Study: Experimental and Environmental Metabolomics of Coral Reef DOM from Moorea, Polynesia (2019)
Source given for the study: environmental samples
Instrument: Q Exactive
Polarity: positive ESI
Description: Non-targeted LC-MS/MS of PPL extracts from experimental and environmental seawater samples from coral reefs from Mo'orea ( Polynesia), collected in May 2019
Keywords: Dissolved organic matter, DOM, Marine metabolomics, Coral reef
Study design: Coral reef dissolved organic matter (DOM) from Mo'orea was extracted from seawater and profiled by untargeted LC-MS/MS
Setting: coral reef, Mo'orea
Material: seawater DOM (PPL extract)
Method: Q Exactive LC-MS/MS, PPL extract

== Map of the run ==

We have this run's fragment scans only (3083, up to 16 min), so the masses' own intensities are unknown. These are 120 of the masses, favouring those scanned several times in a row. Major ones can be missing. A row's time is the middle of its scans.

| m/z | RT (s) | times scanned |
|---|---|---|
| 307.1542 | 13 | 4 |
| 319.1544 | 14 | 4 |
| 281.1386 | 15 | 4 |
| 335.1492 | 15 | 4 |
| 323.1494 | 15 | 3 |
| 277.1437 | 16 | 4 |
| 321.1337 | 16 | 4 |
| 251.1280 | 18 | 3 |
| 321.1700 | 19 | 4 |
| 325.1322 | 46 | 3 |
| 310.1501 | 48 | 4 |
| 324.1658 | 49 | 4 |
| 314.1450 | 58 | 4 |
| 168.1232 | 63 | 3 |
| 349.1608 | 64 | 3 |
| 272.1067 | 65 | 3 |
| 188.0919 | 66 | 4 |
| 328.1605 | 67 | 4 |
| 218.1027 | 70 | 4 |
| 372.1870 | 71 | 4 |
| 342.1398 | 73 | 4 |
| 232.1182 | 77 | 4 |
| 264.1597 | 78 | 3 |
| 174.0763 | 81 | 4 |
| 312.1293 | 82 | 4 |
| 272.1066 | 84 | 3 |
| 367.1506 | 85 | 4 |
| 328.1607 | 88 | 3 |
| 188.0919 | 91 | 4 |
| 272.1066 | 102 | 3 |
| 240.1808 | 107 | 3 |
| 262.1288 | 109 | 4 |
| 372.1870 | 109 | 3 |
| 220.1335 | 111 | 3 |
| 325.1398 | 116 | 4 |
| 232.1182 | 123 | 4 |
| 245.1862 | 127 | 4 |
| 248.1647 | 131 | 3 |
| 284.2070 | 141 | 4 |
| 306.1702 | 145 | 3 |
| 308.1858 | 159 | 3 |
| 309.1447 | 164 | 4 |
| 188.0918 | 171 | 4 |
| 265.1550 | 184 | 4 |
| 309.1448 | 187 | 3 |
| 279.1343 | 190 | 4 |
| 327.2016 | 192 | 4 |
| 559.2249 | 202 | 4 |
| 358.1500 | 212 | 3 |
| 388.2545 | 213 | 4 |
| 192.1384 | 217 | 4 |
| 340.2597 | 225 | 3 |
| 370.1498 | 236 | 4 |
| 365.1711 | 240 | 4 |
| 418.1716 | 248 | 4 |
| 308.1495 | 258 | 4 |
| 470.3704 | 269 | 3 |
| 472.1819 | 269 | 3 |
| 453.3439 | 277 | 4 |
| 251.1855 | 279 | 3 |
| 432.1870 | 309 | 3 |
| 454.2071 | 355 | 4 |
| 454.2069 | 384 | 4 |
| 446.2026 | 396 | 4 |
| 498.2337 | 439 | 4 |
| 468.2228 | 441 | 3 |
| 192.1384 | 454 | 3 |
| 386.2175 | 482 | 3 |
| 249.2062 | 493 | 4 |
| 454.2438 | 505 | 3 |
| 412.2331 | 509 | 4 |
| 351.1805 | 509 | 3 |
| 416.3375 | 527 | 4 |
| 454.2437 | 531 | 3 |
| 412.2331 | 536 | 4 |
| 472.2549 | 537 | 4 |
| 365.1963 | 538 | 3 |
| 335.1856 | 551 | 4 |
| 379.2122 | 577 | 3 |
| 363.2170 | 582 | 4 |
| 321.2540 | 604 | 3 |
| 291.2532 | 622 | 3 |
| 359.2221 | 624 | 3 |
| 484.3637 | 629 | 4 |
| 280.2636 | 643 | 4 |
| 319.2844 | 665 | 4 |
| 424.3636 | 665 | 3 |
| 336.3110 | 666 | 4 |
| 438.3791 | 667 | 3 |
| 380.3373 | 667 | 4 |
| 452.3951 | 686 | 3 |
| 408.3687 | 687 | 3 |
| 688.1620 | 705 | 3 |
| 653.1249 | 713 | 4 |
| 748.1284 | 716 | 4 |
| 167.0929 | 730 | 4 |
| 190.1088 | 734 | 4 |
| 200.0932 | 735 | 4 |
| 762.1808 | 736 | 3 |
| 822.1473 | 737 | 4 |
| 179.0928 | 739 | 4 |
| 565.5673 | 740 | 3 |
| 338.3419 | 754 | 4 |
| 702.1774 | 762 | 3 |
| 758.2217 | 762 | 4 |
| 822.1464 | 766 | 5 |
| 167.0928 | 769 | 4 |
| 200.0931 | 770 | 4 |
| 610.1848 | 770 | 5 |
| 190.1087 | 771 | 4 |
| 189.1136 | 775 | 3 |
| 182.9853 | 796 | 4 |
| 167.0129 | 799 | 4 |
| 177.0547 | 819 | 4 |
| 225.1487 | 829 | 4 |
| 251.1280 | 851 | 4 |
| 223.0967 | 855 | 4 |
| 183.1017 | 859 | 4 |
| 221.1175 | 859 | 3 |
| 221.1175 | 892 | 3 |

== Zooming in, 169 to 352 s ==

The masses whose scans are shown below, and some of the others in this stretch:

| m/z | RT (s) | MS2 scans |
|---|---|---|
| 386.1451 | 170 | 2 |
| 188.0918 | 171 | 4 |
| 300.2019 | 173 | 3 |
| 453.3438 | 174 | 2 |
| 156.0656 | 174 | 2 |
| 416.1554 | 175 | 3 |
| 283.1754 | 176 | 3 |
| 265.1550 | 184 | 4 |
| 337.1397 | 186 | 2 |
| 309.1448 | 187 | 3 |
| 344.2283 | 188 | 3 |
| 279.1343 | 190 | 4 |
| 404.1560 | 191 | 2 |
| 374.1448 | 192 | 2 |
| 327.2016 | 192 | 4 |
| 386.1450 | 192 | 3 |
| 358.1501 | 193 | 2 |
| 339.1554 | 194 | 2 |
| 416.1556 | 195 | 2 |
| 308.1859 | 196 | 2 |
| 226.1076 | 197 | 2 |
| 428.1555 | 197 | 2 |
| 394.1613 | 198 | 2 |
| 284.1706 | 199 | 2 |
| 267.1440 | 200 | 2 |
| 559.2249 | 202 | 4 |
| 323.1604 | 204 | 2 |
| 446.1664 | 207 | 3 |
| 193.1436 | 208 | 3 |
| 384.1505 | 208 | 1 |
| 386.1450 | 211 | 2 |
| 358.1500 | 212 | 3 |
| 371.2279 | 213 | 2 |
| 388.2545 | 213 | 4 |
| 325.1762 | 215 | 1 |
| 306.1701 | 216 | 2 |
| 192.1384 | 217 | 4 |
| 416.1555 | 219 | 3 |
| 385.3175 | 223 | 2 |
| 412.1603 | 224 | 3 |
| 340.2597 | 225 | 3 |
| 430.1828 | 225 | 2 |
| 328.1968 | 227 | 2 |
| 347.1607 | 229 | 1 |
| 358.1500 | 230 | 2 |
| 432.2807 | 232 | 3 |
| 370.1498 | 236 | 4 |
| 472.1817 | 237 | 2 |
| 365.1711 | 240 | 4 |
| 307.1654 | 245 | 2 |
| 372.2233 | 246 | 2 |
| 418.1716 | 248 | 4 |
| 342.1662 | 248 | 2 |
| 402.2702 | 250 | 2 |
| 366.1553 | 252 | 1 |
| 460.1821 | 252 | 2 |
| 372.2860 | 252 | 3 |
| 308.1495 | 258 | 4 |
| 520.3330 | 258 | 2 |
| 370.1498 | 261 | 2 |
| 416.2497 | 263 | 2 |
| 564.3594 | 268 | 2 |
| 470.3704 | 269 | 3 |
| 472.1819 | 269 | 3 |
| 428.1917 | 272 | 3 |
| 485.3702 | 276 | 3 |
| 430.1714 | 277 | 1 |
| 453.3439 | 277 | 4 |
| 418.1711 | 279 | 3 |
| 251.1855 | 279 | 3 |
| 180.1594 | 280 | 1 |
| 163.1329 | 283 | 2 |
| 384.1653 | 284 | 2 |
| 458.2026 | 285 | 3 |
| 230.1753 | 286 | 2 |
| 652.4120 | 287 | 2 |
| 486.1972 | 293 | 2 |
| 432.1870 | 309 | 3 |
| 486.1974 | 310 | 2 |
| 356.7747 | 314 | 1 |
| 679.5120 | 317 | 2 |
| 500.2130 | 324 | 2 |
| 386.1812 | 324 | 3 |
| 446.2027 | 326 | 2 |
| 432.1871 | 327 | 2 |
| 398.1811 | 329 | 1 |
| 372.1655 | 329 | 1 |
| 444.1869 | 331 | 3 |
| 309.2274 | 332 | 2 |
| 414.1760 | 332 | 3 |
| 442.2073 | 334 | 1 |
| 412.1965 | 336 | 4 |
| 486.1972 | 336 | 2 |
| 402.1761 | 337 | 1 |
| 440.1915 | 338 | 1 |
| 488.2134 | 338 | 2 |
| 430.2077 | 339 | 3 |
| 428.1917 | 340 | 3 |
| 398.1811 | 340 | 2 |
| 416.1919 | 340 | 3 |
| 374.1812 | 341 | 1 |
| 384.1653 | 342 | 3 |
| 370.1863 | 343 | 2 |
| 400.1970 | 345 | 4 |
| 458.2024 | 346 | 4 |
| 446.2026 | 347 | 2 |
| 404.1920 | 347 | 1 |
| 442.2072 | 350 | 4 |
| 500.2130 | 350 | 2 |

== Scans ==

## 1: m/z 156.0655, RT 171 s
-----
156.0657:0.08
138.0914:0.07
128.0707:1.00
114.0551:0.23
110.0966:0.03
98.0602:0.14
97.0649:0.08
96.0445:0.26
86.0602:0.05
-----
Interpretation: Ion formula C7H10NO3+; adduct and structure open.
Peaks: 156.0657 C7H10NO3+ (precursor); 128.0707 C6H10NO2+ (loss of CO); 114.0551 C5H8NO2+ (loss of C2H2O); 98.0602 C5H8NO+ (loss of C2H2O2); 97.0649 C6H9O+ (loss of CHNO2); 96.0445 C5H6NO+ (loss of C2H4O2); 86.0602 C4H8NO+ (loss of C3H2O2)

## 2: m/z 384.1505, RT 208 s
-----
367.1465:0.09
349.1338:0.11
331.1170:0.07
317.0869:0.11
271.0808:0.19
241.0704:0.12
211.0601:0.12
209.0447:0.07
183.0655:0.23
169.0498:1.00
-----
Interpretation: Likely formula C14H22O11 ([M+NH4]+, ion C14H26NO11+).
Peaks: 317.0869 C13H17O9+; 271.0808 C12H15O7+; 241.0704 C11H13O6+; 211.0601 C10H11O5+; 209.0447 C10H9O5+; 183.0655 C9H11O4+; 169.0498 C8H9O4+

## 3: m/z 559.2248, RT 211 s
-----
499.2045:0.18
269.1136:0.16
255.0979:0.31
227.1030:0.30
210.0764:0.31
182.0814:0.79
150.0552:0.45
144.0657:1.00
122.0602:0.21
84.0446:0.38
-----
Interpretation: Likely formula C23H34N4O12 ([M+H]+, ion C23H35N4O12+).
Peaks: 499.2045 C21H31N4O10+ (loss of C2H4O2); 269.1136 C12H17N2O5+; 255.0979 C11H15N2O5+; 227.1030 C10H15N2O4+; 210.0764 C10H12NO4+; 182.0814 C9H12NO3+; 150.0552 C8H8NO2+; 144.0657 C6H10NO3+; 122.0602 C7H8NO+; 84.0446 C4H6NO+

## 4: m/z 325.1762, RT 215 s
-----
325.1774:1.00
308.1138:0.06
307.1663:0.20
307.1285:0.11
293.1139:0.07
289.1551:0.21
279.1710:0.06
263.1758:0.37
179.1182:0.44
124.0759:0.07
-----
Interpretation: Ion formula C16H25N2O5+; adduct and structure open.
Peaks: 325.1774 C16H25N2O5+ (precursor); 307.1663 C16H23N2O4+ (loss of H2O); 289.1551 C16H21N2O3+ (loss of 2 H2O); 279.1710 C15H23N2O3+ (loss of CH2O2); 263.1758 C15H23N2O2+ (loss of CH2O3); 179.1182 C10H15N2O+; 124.0759 C7H10NO+

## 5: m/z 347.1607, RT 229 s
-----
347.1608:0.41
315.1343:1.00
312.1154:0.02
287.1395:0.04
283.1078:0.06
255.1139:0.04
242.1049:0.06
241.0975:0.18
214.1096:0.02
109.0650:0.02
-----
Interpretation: Ion formula C18H23N2O5+; adduct and structure open.
Peaks: 347.1608 C18H23N2O5+ (precursor); 315.1343 C17H19N2O4+ (loss of CH4O); 287.1395 C16H19N2O3+ (loss of C2H4O2); 283.1078 C16H15N2O3+; 241.0975 C14H13N2O2+

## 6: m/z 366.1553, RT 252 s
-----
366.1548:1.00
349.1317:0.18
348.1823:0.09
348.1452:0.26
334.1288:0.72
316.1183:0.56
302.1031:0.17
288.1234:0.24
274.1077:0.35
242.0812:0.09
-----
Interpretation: Ion formula C18H24NO7+; adduct and structure open.
Peaks: 366.1548 C18H24NO7+ (precursor); 348.1452 C18H22NO6+ (loss of H2O); 334.1288 C17H20NO6+ (loss of CH4O); 316.1183 C17H18NO5+; 302.1031 C16H16NO5+; 288.1234 C16H18NO4+ (loss of C2H6O3); 274.1077 C15H16NO4+ (loss of C3H8O3)

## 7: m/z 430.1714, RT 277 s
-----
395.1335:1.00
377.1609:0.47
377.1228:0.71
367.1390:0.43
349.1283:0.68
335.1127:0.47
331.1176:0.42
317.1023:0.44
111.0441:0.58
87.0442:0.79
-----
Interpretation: Likely formula C19H24O10 ([M+NH4]+, ion C19H28NO10+).
Peaks: 395.1335 C19H23O9+ (loss of H2O + NH3); 377.1228 C19H21O8+ (loss of 2 H2O + NH3); 367.1390 C18H23O8+ (loss of CH5NO2); 349.1283 C18H21O7+; 335.1127 C17H19O7+; 331.1176 C18H19O6+; 317.1023 C17H17O6+; 111.0441 C6H7O2+; 87.0442 C4H7O2+

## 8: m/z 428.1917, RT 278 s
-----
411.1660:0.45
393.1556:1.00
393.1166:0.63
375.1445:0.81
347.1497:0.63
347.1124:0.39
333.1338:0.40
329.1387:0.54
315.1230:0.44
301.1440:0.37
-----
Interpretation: Likely formula C20H26O9 ([M+NH4]+, ion C20H30NO9+).
Peaks: 411.1660 C20H27O9+ (loss of NH3); 393.1556 C20H25O8+ (loss of H2O + NH3); 375.1445 C20H23O7+ (loss of 2 H2O + NH3); 347.1497 C19H23O6+; 347.1124 C18H19O7+; 333.1338 C18H21O6+; 329.1387 C19H21O5+; 315.1230 C18H19O5+; 301.1440 C18H21O4+

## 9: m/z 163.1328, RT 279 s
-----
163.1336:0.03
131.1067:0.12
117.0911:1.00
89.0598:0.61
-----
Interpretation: Likely formula C8H18O3 ([M+H]+, ion C8H19O3+).
Peaks: 163.1336 C8H19O3+ (precursor); 131.1067 C7H15O2+ (loss of CH4O); 117.0911 C6H13O2+ (loss of C2H6O); 89.0598 C4H9O2+ (loss of C4H10O)
Possible structures for C8H18O3 [M+H]+ (probability): Diethylene glycol diethyl ether, CCOCCOCCOCC: 0.16; 1-ethoxy-1,3-dimethoxybutane, CCOC(CC(C)OC)OC: 0.08; Triethyl orthoacetate, CCOC(C)(OCC)OCC: 0.05; none of these: 0.71

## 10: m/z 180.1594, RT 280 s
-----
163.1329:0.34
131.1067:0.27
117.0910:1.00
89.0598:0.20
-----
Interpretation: Elutes with scan 9, and the two masses fit one molecule, C8H18O3, as [M+H]+ there and [M+NH4]+ here. [M+NH4]+ of C8H18O3; best candidate, uncertain: Diethylene glycol diethyl ether, CCOCCOCCOCC.
Peaks: 163.1329 C8H19O3+ (loss of NH3); 131.1067 C7H15O2+; 117.0910 C6H13O2+; 89.0598 C4H9O2+
Possible structures for C8H18O3 [M+NH4]+ (probability): Diethylene glycol diethyl ether, CCOCCOCCOCC: 0.53; 2,2-diethoxy-1-methoxypropane, CCOC(C)(COC)OCC: 0.11; 1,1,2-triethoxyethane, CCOCC(OCC)OCC: 0.03; 1,1-diethoxy-2-methoxypropane, CCOC(OCC)C(C)OC: 0.03; none of these: 0.30

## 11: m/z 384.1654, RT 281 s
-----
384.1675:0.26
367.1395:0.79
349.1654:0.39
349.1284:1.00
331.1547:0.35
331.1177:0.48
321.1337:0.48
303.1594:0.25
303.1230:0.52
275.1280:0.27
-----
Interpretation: Ion formula C18H26NO8+; adduct and structure open.
Peaks: 384.1675 C18H26NO8+ (precursor); 367.1395 C18H23O8+ (loss of NH3); 349.1284 C18H21O7+ (loss of H2O + NH3); 331.1177 C18H19O6+ (loss of 2 H2O + NH3); 321.1337 C17H21O6+ (loss of CH5NO2); 303.1230 C17H19O5+; 275.1280 C16H19O4+

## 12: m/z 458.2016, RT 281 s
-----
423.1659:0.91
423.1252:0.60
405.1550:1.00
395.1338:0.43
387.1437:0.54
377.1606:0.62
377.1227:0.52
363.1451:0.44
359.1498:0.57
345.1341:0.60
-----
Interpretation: Likely formula C21H28O10 ([M+NH4]+, ion C21H32NO10+).
Peaks: 423.1659 C21H27O9+ (loss of H2O + NH3); 405.1550 C21H25O8+ (loss of 2 H2O + NH3); 395.1338 C19H23O9+; 387.1437 C21H23O7+; 377.1606 C20H25O7+; 377.1227 C19H21O8+; 363.1451 C19H23O7+; 359.1498 C20H23O6+; 345.1341 C19H21O6+

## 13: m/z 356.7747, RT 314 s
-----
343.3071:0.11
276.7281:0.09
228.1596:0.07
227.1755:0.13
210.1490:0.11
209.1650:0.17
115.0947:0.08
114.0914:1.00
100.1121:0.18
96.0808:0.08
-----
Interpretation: By mass alone: 114.0914 C6H12NO+, 100.1121 C6H14N+, 96.0808 C6H10N+. No formula scored well. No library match.

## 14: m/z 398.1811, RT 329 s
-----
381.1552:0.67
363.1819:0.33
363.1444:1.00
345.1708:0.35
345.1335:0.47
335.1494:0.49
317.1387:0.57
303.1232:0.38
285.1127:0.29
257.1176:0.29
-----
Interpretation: Likely formula C19H24O8 ([M+NH4]+, ion C19H28NO8+).
Peaks: 381.1552 C19H25O8+ (loss of NH3); 363.1444 C19H23O7+ (loss of H2O + NH3); 345.1335 C19H21O6+ (loss of 2 H2O + NH3); 335.1494 C18H23O6+ (loss of CH5NO2); 317.1387 C18H21O5+; 303.1232 C17H19O5+; 285.1127 C17H17O4+; 257.1176 C16H17O3+

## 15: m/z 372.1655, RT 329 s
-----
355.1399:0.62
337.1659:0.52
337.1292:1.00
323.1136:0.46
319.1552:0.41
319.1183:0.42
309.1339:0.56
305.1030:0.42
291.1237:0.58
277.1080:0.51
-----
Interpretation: Likely formula C17H22O8 ([M+NH4]+, ion C17H26NO8+).
Peaks: 355.1399 C17H23O8+ (loss of NH3); 337.1292 C17H21O7+ (loss of H2O + NH3); 323.1136 C16H19O7+; 319.1183 C17H19O6+ (loss of 2 H2O + NH3); 309.1339 C16H21O6+ (loss of CH5NO2); 305.1030 C16H17O6+; 291.1237 C16H19O5+; 277.1080 C15H17O5+

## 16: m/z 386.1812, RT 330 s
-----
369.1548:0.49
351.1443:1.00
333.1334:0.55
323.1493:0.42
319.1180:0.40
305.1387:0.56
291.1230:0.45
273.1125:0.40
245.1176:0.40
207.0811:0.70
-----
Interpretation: Likely formula C18H24O8 ([M+NH4]+, ion C18H28NO8+).
Peaks: 369.1548 C18H25O8+ (loss of NH3); 351.1443 C18H23O7+ (loss of H2O + NH3); 333.1334 C18H21O6+ (loss of 2 H2O + NH3); 323.1493 C17H23O6+ (loss of CH5NO2); 319.1180 C17H19O6+; 305.1387 C17H21O5+; 291.1230 C16H19O5+; 273.1125 C16H17O4+; 245.1176 C15H17O3+; 207.0811 C15H11O+

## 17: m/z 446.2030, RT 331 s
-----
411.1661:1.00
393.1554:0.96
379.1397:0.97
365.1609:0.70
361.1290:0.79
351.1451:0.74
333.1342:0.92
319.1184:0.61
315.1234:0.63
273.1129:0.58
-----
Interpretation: Likely formula C20H28O10 ([M+NH4]+, ion C20H32NO10+).
Peaks: 411.1661 C20H27O9+ (loss of H2O + NH3); 393.1554 C20H25O8+ (loss of 2 H2O + NH3); 379.1397 C19H23O8+; 365.1609 C19H25O7+; 361.1290 C19H21O7+; 351.1451 C18H23O7+; 333.1342 C18H21O6+; 319.1184 C17H19O6+; 315.1234 C18H19O5+

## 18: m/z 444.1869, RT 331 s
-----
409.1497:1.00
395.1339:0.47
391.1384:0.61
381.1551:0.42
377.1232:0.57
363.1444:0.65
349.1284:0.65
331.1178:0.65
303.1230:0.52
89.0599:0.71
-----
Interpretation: Likely formula C20H26O10 ([M+NH4]+, ion C20H30NO10+).
Peaks: 409.1497 C20H25O9+ (loss of H2O + NH3); 395.1339 C19H23O9+; 391.1384 C20H23O8+ (loss of 2 H2O + NH3); 381.1551 C19H25O8+ (loss of CH5NO2); 377.1232 C19H21O8+; 363.1444 C19H23O7+; 349.1284 C18H21O7+; 331.1178 C18H19O6+; 303.1230 C17H19O5+; 89.0599 C4H9O2+

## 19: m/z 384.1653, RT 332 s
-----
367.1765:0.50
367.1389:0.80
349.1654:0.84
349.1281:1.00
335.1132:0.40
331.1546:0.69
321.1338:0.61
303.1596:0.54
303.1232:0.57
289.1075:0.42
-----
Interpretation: Ion formula C18H26NO8+; adduct and structure open.
Peaks: 367.1389 C18H23O8+ (loss of NH3); 349.1281 C18H21O7+ (loss of H2O + NH3); 335.1132 C17H19O7+; 321.1338 C17H21O6+ (loss of CH5NO2); 303.1232 C17H19O5+; 289.1075 C16H17O5+

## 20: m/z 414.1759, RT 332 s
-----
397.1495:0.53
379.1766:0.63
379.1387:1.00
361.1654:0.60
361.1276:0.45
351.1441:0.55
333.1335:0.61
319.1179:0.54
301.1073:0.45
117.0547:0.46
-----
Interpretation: Likely formula C19H24O9 ([M+NH4]+, ion C19H28NO9+).
Peaks: 397.1495 C19H25O9+ (loss of NH3); 379.1387 C19H23O8+ (loss of H2O + NH3); 361.1276 C19H21O7+ (loss of 2 H2O + NH3); 351.1441 C18H23O7+ (loss of CH5NO2); 333.1335 C18H21O6+; 319.1179 C17H19O6+; 301.1073 C17H17O5+; 117.0547 C5H9O3+

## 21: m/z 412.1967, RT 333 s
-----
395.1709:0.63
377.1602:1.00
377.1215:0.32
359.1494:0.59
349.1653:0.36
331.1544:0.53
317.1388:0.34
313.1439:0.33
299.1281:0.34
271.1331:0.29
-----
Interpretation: Likely formula C20H26O8 ([M+NH4]+, ion C20H30NO8+).
Peaks: 395.1709 C20H27O8+ (loss of NH3); 377.1602 C20H25O7+ (loss of H2O + NH3); 359.1494 C20H23O6+ (loss of 2 H2O + NH3); 349.1653 C19H25O6+ (loss of CH5NO2); 331.1544 C19H23O5+; 317.1388 C18H21O5+; 313.1439 C19H21O4+; 299.1281 C18H19O4+; 271.1331 C17H19O3+

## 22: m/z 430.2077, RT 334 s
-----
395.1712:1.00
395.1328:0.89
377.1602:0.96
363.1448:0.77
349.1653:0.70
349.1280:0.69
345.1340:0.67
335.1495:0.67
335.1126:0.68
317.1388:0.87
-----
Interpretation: Likely formula C20H28O9 ([M+NH4]+, ion C20H32NO9+).
Peaks: 395.1712 C20H27O8+ (loss of H2O + NH3); 377.1602 C20H25O7+ (loss of 2 H2O + NH3); 363.1448 C19H23O7+; 349.1653 C19H25O6+; 349.1280 C18H21O7+; 345.1340 C19H21O6+; 335.1495 C18H23O6+; 335.1126 C17H19O7+; 317.1388 C18H21O5+

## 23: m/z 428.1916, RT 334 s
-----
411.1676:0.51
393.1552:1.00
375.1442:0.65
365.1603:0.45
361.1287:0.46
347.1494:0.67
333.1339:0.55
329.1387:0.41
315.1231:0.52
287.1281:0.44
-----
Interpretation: Likely formula C20H26O9 ([M+NH4]+, ion C20H30NO9+).
Peaks: 393.1552 C20H25O8+ (loss of H2O + NH3); 375.1442 C20H23O7+ (loss of 2 H2O + NH3); 365.1603 C19H25O7+ (loss of CH5NO2); 361.1287 C19H21O7+; 347.1494 C19H23O6+; 333.1339 C18H21O6+; 329.1387 C19H21O5+; 315.1231 C18H19O5+; 287.1281 C17H19O4+

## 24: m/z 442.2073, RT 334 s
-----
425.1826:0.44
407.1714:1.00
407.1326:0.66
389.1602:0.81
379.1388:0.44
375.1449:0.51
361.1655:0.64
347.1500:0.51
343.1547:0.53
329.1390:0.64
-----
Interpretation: Likely formula C21H28O9 ([M+NH4]+, ion C21H32NO9+).
Peaks: 407.1714 C21H27O8+ (loss of H2O + NH3); 389.1602 C21H25O7+ (loss of 2 H2O + NH3); 379.1388 C19H23O8+; 375.1449 C20H23O7+; 361.1655 C20H25O6+; 347.1500 C19H23O6+; 343.1547 C20H23O5+; 329.1390 C19H21O5+

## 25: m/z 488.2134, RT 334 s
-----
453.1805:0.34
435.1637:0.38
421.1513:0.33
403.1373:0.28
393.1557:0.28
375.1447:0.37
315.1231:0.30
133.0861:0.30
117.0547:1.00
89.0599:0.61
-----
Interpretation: Likely formula C22H30O11 ([M+NH4]+, ion C22H34NO11+).
Peaks: 393.1557 C20H25O8+; 375.1447 C20H23O7+; 133.0861 C6H13O3+; 117.0547 C5H9O3+; 89.0599 C4H9O2+

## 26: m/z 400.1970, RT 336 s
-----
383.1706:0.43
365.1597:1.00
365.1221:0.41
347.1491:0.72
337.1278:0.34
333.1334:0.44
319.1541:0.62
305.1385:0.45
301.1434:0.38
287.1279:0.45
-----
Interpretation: Ion formula C19H30NO8+; adduct and structure open.
Peaks: 383.1706 C19H27O8+ (loss of NH3); 365.1597 C19H25O7+ (loss of H2O + NH3); 347.1491 C19H23O6+ (loss of 2 H2O + NH3); 337.1278 C17H21O7+; 333.1334 C18H21O6+; 319.1541 C18H23O5+; 305.1385 C17H21O5+; 301.1434 C18H21O4+; 287.1279 C17H19O4+

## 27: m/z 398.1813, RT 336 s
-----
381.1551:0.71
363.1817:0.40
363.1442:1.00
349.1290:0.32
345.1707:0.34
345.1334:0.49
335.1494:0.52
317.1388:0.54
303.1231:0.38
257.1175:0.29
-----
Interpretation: Likely formula C19H24O8 ([M+NH4]+, ion C19H28NO8+).
Peaks: 381.1551 C19H25O8+ (loss of NH3); 363.1442 C19H23O7+ (loss of H2O + NH3); 349.1290 C18H21O7+; 345.1334 C19H21O6+ (loss of 2 H2O + NH3); 335.1494 C18H23O6+ (loss of CH5NO2); 317.1388 C18H21O5+; 303.1231 C17H19O5+; 257.1175 C16H17O3+

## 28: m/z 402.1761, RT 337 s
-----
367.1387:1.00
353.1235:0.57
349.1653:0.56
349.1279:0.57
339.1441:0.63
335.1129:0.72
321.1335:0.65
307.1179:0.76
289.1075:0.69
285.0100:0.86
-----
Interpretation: Likely formula C18H24O9 ([M+NH4]+, ion C18H28NO9+).
Peaks: 367.1387 C18H23O8+ (loss of H2O + NH3); 353.1235 C17H21O8+; 349.1279 C18H21O7+ (loss of 2 H2O + NH3); 339.1441 C17H23O7+ (loss of CH5NO2); 335.1129 C17H19O7+; 321.1335 C17H21O6+; 307.1179 C16H19O6+; 289.1075 C16H17O5+

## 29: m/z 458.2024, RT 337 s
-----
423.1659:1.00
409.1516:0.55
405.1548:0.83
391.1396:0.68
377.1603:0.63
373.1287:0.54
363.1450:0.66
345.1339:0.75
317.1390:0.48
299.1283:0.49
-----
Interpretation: Likely formula C21H28O10 ([M+NH4]+, ion C21H32NO10+).
Peaks: 423.1659 C21H27O9+ (loss of H2O + NH3); 405.1548 C21H25O8+ (loss of 2 H2O + NH3); 391.1396 C20H23O8+; 377.1603 C20H25O7+; 373.1287 C20H21O7+; 363.1450 C19H23O7+; 345.1339 C19H21O6+; 317.1390 C18H21O5+; 299.1283 C18H19O4+

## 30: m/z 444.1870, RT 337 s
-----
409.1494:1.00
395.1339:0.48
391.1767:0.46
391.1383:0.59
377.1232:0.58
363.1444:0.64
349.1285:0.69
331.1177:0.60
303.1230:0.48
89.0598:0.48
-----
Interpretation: Likely formula C20H26O10 ([M+NH4]+, ion C20H30NO10+).
Peaks: 409.1494 C20H25O9+ (loss of H2O + NH3); 395.1339 C19H23O9+; 391.1383 C20H23O8+ (loss of 2 H2O + NH3); 377.1232 C19H21O8+; 363.1444 C19H23O7+; 349.1285 C18H21O7+; 331.1177 C18H19O6+; 303.1230 C17H19O5+; 89.0598 C4H9O2+

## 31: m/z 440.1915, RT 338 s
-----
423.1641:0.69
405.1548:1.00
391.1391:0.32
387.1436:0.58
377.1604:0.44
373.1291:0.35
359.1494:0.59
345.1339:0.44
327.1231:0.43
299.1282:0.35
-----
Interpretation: Likely formula C21H26O9 ([M+NH4]+, ion C21H30NO9+).
Peaks: 405.1548 C21H25O8+ (loss of H2O + NH3); 391.1391 C20H23O8+; 387.1436 C21H23O7+ (loss of 2 H2O + NH3); 377.1604 C20H25O7+ (loss of CH5NO2); 373.1291 C20H21O7+; 359.1494 C20H23O6+; 345.1339 C19H21O6+; 327.1231 C19H19O5+; 299.1282 C18H19O4+

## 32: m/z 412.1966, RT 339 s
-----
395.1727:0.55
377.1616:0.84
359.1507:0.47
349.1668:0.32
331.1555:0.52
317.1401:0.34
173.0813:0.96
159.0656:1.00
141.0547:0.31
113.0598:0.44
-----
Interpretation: Likely formula C20H26O8 ([M+NH4]+, ion C20H30NO8+).
Peaks: 173.0813 C8H13O4+; 159.0656 C7H11O4+; 141.0547 C7H9O3+; 113.0598 C6H9O2+

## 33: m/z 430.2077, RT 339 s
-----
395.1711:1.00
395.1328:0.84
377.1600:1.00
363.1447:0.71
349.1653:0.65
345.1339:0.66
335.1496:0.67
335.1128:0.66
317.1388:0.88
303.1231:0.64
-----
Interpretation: Likely formula C20H28O9 ([M+NH4]+, ion C20H32NO9+).
Peaks: 395.1711 C20H27O8+ (loss of H2O + NH3); 377.1600 C20H25O7+ (loss of 2 H2O + NH3); 363.1447 C19H23O7+; 349.1653 C19H25O6+; 345.1339 C19H21O6+; 335.1496 C18H23O6+; 335.1128 C17H19O7+; 317.1388 C18H21O5+; 303.1231 C17H19O5+

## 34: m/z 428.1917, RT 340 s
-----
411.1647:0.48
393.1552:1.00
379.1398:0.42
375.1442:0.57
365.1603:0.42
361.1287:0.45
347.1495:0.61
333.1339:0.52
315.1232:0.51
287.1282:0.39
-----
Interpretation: Likely formula C20H26O9 ([M+NH4]+, ion C20H30NO9+).
Peaks: 411.1647 C20H27O9+ (loss of NH3); 393.1552 C20H25O8+ (loss of H2O + NH3); 379.1398 C19H23O8+; 375.1442 C20H23O7+ (loss of 2 H2O + NH3); 365.1603 C19H25O7+ (loss of CH5NO2); 361.1287 C19H21O7+; 347.1495 C19H23O6+; 333.1339 C18H21O6+; 315.1232 C18H19O5+; 287.1282 C17H19O4+

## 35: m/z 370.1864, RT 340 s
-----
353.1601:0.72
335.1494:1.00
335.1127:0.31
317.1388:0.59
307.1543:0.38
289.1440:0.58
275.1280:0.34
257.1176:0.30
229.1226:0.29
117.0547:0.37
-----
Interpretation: Ion formula C18H28NO7+; adduct and structure open.
Peaks: 353.1601 C18H25O7+ (loss of NH3); 335.1494 C18H23O6+ (loss of H2O + NH3); 317.1388 C18H21O5+ (loss of 2 H2O + NH3); 307.1543 C17H23O5+ (loss of CH5NO2); 289.1440 C17H21O4+; 275.1280 C16H19O4+; 257.1176 C16H17O3+; 229.1226 C15H17O2+; 117.0547 C5H9O3+

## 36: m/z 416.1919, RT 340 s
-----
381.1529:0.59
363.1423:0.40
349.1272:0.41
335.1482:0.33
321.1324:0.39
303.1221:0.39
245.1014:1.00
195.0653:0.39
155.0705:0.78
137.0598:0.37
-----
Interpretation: Likely formula C19H26O9 ([M+NH4]+, ion C19H30NO9+).
Peaks: 303.1221 C17H19O5+; 245.1014 C11H17O6+; 195.0653 C10H11O4+; 155.0705 C8H11O3+; 137.0598 C8H9O2+

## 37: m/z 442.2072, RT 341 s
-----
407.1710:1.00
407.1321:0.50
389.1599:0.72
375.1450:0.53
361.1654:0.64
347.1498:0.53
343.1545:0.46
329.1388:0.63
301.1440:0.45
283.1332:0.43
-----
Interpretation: Likely formula C21H28O9 ([M+NH4]+, ion C21H32NO9+).
Peaks: 407.1710 C21H27O8+ (loss of H2O + NH3); 389.1599 C21H25O7+ (loss of 2 H2O + NH3); 375.1450 C20H23O7+; 361.1654 C20H25O6+; 347.1498 C19H23O6+; 343.1545 C20H23O5+; 329.1388 C19H21O5+; 301.1440 C18H21O4+; 283.1332 C18H19O3+

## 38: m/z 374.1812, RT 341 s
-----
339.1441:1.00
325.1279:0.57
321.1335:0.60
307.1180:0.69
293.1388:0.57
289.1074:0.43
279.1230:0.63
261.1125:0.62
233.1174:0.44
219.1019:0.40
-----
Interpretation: Likely formula C17H24O8 ([M+NH4]+, ion C17H28NO8+).
Peaks: 339.1441 C17H23O7+ (loss of H2O + NH3); 325.1279 C16H21O7+; 321.1335 C17H21O6+ (loss of 2 H2O + NH3); 307.1180 C16H19O6+; 293.1388 C16H21O5+; 289.1074 C16H17O5+; 279.1230 C15H19O5+; 261.1125 C15H17O4+; 233.1174 C14H17O3+

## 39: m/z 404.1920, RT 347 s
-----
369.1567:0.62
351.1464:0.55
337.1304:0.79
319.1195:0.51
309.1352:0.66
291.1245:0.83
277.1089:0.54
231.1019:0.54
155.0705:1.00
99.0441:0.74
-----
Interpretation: Ion formula C18H30NO9+; adduct and structure open.

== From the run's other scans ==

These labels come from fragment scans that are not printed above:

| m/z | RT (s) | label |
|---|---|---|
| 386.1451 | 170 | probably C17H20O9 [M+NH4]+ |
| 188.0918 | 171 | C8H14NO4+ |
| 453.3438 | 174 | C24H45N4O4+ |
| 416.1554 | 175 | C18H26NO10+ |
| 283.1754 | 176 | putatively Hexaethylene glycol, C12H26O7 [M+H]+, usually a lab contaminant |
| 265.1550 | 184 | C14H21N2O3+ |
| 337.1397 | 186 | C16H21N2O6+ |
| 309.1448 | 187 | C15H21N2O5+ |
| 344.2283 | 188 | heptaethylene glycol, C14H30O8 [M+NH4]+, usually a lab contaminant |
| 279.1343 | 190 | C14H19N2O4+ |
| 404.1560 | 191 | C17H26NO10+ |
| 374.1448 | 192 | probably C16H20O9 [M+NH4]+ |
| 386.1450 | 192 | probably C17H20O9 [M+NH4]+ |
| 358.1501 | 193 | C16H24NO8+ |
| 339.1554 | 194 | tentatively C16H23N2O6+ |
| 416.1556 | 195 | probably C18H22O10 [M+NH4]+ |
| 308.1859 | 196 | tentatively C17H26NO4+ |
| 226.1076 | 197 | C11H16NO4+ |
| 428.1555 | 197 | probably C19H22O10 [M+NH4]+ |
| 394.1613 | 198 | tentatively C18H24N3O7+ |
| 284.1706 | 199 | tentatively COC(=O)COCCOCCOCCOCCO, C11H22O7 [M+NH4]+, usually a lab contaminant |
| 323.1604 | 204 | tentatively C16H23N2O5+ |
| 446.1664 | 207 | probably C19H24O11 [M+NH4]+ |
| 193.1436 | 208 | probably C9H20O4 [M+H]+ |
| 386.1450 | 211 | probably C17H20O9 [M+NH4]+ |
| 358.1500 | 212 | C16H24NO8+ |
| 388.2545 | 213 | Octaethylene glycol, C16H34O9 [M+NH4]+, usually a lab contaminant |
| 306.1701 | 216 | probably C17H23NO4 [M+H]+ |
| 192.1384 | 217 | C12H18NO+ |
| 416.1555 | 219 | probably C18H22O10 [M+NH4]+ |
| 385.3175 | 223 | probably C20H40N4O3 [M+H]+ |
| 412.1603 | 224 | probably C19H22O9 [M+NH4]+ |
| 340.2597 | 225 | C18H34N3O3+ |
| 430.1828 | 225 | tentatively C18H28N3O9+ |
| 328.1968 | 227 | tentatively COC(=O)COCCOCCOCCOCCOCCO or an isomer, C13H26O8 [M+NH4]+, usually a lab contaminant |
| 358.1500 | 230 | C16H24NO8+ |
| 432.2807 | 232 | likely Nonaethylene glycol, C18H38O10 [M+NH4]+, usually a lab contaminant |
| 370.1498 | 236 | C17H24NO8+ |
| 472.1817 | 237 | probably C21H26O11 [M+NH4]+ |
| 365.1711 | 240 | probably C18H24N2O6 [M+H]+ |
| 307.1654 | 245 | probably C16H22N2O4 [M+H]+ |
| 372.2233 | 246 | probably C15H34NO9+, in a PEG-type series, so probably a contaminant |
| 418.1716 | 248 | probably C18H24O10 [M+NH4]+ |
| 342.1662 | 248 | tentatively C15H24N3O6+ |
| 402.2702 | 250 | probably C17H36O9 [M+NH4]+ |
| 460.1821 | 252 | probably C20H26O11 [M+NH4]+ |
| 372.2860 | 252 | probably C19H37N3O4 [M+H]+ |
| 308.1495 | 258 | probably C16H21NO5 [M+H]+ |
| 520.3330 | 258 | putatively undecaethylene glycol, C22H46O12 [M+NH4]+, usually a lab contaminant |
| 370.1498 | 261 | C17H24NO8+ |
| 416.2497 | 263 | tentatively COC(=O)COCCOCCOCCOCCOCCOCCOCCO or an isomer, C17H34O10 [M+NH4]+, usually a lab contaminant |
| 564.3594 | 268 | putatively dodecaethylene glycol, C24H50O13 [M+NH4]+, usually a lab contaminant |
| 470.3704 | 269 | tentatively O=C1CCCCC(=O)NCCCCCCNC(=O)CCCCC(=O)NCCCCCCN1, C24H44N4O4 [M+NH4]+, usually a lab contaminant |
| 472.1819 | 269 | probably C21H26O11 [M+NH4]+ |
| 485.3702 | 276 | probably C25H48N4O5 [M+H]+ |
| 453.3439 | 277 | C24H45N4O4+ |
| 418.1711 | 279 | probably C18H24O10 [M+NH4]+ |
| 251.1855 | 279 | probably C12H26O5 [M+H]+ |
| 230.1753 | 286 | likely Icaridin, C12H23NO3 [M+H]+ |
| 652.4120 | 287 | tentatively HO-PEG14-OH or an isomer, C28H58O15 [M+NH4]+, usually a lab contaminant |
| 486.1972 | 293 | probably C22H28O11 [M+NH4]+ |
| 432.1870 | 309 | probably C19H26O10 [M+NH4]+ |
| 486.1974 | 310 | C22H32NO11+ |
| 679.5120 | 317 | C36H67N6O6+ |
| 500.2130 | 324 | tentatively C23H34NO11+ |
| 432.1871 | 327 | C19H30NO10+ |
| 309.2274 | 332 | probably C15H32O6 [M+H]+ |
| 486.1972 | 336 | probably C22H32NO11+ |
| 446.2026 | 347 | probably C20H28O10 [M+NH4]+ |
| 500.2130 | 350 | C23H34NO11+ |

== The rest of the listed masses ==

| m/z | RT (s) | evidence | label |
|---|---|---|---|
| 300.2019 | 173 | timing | probably [M+NH4]+ of the molecule that gives 283.1754 (putatively Hexaethylene glycol), usually a lab contaminant |
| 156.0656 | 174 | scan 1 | C7H10NO3+ |
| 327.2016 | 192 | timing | probably [M+H]+ of the molecule that gives 344.2283 (heptaethylene glycol), usually a lab contaminant |
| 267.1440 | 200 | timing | probably [M+H]+ of the molecule that gives 284.1706 (tentatively COC(=O)COCCOCCOCCOCCO), usually a lab contaminant |
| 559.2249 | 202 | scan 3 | probably C23H34N4O12 [M+H]+ |
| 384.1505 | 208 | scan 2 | probably C14H22O11 [M+NH4]+ |
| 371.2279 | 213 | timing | probably [M+H]+ of the molecule that gives 388.2545 (Octaethylene glycol), usually a lab contaminant |
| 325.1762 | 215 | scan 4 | C16H25N2O5+ |
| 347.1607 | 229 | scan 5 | C18H23N2O5+ |
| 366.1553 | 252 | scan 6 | C18H24NO7+ |
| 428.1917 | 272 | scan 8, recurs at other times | probably C20H26O9 [M+NH4]+ (perhaps background, or a peak's tail) |
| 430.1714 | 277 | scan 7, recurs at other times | probably C19H24O10 [M+NH4]+ (perhaps background, or a peak's tail) |
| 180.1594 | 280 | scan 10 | tentatively Diethylene glycol diethyl ether, C8H18O3 [M+NH4]+, usually a lab contaminant |
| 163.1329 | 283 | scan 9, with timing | probably [M+H]+ of the molecule that gives 180.1594 (tentatively Diethylene glycol diethyl ether), usually a lab contaminant |
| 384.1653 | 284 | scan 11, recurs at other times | C18H26NO8+ (perhaps background, or a peak's tail) |
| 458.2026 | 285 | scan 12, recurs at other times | probably C21H28O10 [M+NH4]+ (perhaps background, or a peak's tail) |
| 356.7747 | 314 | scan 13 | unknown |
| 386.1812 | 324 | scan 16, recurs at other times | probably C18H24O8 [M+NH4]+ (perhaps background, or a peak's tail) |
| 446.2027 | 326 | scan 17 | probably C20H28O10 [M+NH4]+ |
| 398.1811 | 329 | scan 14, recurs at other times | probably C19H24O8 [M+NH4]+ (perhaps background, or a peak's tail) |
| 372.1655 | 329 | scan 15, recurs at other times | probably C17H22O8 [M+NH4]+ (perhaps background, or a peak's tail) |
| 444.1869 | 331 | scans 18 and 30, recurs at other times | probably C20H26O10 [M+NH4]+ (perhaps background, or a peak's tail) |
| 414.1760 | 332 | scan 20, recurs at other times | probably C19H24O9 [M+NH4]+ (perhaps background, or a peak's tail) |
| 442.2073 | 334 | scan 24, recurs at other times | probably C21H28O9 [M+NH4]+ (perhaps background, or a peak's tail) |
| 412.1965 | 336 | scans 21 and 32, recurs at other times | probably C20H26O8 [M+NH4]+ (perhaps background, or a peak's tail) |
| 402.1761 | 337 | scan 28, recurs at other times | probably C18H24O9 [M+NH4]+ (perhaps background, or a peak's tail) |
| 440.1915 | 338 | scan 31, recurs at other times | probably C21H26O9 [M+NH4]+ (perhaps background, or a peak's tail) |
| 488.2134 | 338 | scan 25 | probably C22H30O11 [M+NH4]+ |
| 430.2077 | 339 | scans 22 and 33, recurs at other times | probably C20H28O9 [M+NH4]+ (perhaps background, or a peak's tail) |
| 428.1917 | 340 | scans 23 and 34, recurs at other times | probably C20H26O9 [M+NH4]+ (perhaps background, or a peak's tail) |
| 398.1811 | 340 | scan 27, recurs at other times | probably C19H24O8 [M+NH4]+ (perhaps background, or a peak's tail) |
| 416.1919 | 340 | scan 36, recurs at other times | probably C19H26O9 [M+NH4]+ (perhaps background, or a peak's tail) |
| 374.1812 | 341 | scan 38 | probably C17H24O8 [M+NH4]+ |
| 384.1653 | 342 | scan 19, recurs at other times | C18H26NO8+ (perhaps background, or a peak's tail) |
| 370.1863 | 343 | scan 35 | C18H28NO7+ |
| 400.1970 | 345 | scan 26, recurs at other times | C19H30NO8+ (perhaps background, or a peak's tail) |
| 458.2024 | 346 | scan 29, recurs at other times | probably C21H28O10 [M+NH4]+ (perhaps background, or a peak's tail) |
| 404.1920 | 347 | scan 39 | probably C18H30NO9+ |
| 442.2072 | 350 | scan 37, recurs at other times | probably C21H28O9 [M+NH4]+ (perhaps background, or a peak's tail) |

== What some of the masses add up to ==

- At 176 s, 2 masses probably come from one molecule, putatively Hexaethylene glycol (C12H26O7), usually a lab contaminant: 283.1754 [M+H]+ and 300.2019 [M+NH4]+.
- At 188 s, 2 masses probably come from one molecule, heptaethylene glycol (C14H30O8), usually a lab contaminant: 344.2283 [M+NH4]+ and 327.2016 [M+H]+.
- At 199 s, 2 masses probably come from one molecule, tentatively COC(=O)COCCOCCOCCOCCO (C11H22O7), usually a lab contaminant: 284.1706 [M+NH4]+ and 267.1440 [M+H]+.
- At 213 s, 2 masses probably come from one molecule, Octaethylene glycol (C16H34O9), usually a lab contaminant: 388.2545 [M+NH4]+ and 371.2279 [M+H]+.
- At 280 s, 2 masses probably come from one molecule, tentatively Diethylene glycol diethyl ether (C8H18O3), usually a lab contaminant: 180.1594 [M+NH4]+ and 163.1329 [M+H]+.